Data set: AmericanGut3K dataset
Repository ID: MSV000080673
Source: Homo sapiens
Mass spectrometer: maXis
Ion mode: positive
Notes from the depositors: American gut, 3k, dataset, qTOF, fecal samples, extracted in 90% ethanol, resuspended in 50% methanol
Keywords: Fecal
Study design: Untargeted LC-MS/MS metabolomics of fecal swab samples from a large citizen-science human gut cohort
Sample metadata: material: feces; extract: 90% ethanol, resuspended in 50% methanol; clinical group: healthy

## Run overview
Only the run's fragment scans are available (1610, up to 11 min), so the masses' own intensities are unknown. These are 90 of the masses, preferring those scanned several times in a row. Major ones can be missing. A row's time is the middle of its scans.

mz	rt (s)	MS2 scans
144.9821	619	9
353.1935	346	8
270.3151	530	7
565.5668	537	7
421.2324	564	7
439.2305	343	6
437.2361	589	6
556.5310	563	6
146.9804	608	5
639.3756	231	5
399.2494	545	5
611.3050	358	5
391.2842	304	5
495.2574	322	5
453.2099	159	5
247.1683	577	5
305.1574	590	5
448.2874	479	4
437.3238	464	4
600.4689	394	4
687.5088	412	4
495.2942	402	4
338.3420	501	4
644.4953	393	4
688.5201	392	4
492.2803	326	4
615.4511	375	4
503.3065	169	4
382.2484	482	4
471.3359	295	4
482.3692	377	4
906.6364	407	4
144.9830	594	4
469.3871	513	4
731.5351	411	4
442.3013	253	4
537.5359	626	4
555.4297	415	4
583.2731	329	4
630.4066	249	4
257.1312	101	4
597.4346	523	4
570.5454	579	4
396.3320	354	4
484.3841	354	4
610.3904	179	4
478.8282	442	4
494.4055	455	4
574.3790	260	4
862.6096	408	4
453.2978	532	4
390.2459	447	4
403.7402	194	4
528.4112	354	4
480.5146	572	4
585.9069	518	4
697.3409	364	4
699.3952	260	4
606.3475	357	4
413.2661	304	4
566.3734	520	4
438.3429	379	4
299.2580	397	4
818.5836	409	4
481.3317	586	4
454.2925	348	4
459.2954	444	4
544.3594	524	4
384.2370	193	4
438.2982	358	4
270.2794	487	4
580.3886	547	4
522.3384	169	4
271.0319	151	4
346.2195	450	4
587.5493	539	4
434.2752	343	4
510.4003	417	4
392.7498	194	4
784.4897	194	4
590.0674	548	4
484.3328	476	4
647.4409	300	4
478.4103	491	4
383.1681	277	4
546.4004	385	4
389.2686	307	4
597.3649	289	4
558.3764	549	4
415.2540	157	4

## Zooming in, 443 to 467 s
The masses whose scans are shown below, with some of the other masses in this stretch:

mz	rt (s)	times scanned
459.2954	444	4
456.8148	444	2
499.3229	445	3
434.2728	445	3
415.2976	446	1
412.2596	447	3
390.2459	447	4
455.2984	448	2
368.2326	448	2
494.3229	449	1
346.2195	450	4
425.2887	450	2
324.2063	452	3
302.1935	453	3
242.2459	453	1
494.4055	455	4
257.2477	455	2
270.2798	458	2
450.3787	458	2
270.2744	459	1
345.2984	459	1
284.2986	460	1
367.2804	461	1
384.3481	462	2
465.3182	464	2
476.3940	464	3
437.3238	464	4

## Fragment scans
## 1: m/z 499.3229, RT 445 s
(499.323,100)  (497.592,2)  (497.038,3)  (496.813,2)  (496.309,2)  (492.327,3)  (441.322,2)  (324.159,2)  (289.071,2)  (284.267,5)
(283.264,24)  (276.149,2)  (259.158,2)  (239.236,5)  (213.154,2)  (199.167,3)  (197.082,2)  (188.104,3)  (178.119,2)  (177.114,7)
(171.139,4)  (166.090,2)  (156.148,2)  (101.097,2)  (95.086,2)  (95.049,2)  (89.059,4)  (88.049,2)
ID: Tentative composition C29H48NaO3S+. This ion alone may not settle the call. Estimated probability 0.69.
Peak assignments:
m/z 499.323 C29H48NaO3S+ precursor
m/z 283.264 C18H35O2+
m/z 239.236 C16H31O+
m/z 101.097 C6H13O+
m/z 95.049 C6H7O+

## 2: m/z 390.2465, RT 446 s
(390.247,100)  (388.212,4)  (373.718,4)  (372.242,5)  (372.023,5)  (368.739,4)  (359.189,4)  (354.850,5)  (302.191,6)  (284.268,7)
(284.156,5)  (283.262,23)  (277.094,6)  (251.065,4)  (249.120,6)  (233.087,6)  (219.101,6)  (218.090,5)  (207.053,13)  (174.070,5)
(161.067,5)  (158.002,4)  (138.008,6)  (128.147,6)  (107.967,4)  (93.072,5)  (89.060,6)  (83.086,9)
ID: Tentative composition C23H36NO2S+. This scan alone may not settle the call.

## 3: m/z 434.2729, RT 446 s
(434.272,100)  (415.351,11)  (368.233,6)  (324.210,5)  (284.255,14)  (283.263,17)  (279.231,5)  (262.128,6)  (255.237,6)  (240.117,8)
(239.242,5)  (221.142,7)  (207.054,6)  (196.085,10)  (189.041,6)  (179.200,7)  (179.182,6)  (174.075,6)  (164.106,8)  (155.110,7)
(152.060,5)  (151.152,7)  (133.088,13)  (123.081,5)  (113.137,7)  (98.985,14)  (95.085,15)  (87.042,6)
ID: Small ions: 95.085 C7H11+.

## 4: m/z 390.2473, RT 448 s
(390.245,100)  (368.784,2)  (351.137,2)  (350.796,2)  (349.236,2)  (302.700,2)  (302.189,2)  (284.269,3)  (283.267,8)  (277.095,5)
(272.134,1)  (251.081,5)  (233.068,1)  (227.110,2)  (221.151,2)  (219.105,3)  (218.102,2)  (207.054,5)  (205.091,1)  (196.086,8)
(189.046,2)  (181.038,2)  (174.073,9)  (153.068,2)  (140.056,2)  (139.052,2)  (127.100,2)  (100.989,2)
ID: Tentative composition C23H36NO2S+. This scan alone may not settle the call.

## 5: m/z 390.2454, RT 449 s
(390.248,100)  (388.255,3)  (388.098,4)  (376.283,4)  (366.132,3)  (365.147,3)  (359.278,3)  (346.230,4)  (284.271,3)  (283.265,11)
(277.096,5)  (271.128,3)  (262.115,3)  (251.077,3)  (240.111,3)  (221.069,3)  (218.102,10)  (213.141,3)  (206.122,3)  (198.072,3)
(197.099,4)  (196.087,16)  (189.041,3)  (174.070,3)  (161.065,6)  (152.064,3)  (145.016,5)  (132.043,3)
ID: Tentative composition C23H36NO2S+. This scan alone may not settle the call.

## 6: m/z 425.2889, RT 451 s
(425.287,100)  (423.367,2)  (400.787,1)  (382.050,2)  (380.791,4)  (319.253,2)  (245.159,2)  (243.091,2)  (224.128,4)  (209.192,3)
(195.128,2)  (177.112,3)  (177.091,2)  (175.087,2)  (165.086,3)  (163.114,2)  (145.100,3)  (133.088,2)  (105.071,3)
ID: Tentative composition C24H41O6+. This scan alone may not settle the call.

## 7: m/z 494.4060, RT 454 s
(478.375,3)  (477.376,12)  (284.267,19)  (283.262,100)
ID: The ion is C26H56NO7+. Some main peaks are unassigned, so the spectrum may be mixed.

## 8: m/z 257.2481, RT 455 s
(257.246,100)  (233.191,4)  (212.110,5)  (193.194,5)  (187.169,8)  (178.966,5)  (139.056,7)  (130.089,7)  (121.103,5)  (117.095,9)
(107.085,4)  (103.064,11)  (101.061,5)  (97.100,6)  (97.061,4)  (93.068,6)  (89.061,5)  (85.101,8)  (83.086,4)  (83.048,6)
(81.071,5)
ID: Likely formula C16H32O2 ([M+H]+, ion C16H33O2+).

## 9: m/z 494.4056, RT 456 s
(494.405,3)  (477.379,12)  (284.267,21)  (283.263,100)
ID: The ion is C26H56NO7+. Some main peaks are unassigned, so the spectrum may be mixed.

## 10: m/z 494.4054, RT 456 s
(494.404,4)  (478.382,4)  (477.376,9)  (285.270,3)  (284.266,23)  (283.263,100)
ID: The ion is C26H56NO7+. Some main peaks are unassigned, so the spectrum may be mixed.

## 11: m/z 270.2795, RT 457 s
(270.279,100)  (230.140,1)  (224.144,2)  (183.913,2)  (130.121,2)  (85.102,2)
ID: The ion is C17H36NO+.

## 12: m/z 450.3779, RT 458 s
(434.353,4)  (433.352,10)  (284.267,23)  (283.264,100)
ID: The ion is C24H52NO6+. Some main peaks are unassigned, so the spectrum may be mixed.

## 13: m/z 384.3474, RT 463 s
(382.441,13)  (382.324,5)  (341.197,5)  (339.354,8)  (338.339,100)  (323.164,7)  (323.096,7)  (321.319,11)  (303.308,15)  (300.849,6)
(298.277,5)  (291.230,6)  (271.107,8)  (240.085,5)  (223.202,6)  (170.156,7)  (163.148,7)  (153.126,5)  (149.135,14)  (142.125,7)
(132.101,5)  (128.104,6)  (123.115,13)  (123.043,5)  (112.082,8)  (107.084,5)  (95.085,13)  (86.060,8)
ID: The ion is C23H46NO3+.

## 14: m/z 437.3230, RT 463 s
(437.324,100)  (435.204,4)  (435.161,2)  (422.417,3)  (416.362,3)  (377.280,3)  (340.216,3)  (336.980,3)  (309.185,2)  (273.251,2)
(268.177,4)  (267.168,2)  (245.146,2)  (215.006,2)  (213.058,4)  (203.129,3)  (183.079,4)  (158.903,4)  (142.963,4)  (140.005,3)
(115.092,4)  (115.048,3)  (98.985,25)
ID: Tentative composition C24H46NaO5+. This ion alone may not settle the call.

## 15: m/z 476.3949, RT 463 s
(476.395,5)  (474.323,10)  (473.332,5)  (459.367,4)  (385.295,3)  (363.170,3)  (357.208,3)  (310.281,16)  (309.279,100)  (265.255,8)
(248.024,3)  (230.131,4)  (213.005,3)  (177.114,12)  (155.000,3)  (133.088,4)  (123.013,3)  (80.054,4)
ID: Tentative composition C26H54NO6+. Some main peaks are unassigned, so the spectrum may be mixed.

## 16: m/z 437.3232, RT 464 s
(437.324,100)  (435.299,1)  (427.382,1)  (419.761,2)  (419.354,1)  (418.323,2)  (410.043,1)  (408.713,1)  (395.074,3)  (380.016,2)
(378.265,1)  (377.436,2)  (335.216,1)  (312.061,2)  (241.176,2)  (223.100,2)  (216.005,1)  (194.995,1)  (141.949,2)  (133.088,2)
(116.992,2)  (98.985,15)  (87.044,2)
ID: Tentative composition C24H46NaO5+. This ion alone may not settle the call.

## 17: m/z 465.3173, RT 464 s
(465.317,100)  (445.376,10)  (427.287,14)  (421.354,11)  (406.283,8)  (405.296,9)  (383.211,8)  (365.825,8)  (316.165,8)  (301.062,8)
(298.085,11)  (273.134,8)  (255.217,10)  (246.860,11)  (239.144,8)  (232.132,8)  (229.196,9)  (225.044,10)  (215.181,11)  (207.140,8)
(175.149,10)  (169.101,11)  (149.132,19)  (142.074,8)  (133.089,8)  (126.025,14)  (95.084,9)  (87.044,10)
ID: Tentative composition C25H46NaO6+. This scan alone may not settle the call.

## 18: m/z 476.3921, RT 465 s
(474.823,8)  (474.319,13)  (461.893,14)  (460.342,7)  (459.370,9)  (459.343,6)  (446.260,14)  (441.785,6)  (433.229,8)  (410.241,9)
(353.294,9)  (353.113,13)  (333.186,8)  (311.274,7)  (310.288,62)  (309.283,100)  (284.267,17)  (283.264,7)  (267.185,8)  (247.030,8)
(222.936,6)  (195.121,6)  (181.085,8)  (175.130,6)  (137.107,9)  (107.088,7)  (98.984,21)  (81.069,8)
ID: Tentative composition C26H54NO6+. This scan alone may not settle the call. Some main peaks are unassigned, so the spectrum may be mixed.

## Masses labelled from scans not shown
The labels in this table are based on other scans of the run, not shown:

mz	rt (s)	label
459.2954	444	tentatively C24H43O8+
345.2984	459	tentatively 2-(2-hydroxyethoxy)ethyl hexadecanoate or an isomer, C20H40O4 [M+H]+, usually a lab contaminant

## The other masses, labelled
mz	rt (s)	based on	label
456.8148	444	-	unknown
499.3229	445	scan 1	tentatively C29H48NaO3S+
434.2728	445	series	likely an ethoxylated polymer, in a series with steps of C2H4O
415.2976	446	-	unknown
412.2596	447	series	likely an ethoxylated polymer, in a series with steps of C2H4O
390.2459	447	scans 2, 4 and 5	tentatively C23H36NO2S+, in a PEG-type series, so probably a contaminant
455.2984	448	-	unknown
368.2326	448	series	likely an ethoxylated polymer, in a series with steps of C2H4O
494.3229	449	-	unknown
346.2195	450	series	likely an ethoxylated polymer, in a series with steps of C2H4O
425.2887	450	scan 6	tentatively C24H41O6+
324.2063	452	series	likely an ethoxylated polymer, in a series with steps of C2H4O
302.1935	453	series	likely an ethoxylated polymer, in a series with steps of C2H4O
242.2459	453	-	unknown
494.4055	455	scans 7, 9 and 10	probably C26H56NO7+ (the spectrum may be mixed)
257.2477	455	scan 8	probably C16H32O2 [M+H]+
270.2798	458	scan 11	probably C17H36NO+
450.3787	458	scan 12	probably C24H52NO6+ (the spectrum may be mixed)
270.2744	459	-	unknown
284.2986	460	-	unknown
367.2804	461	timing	probably [M+Na]+ of the molecule that gives 345.2984 (tentatively 2-(2-hydroxyethoxy)ethyl hexadecanoate or an isomer), usually a lab contaminant
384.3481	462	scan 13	probably C23H46NO3+
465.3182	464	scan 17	tentatively C25H46NaO6+
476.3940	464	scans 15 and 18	tentatively C26H54NO6+ (the spectrum may be mixed)
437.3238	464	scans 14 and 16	tentatively C24H46NaO5+

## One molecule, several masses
- At 459 s, 2 masses probably come from one molecule, tentatively 2-(2-hydroxyethoxy)ethyl hexadecanoate or an isomer (C20H40O4), usually a lab contaminant: 345.2984 [M+H]+ and 367.2804 [M+Na]+.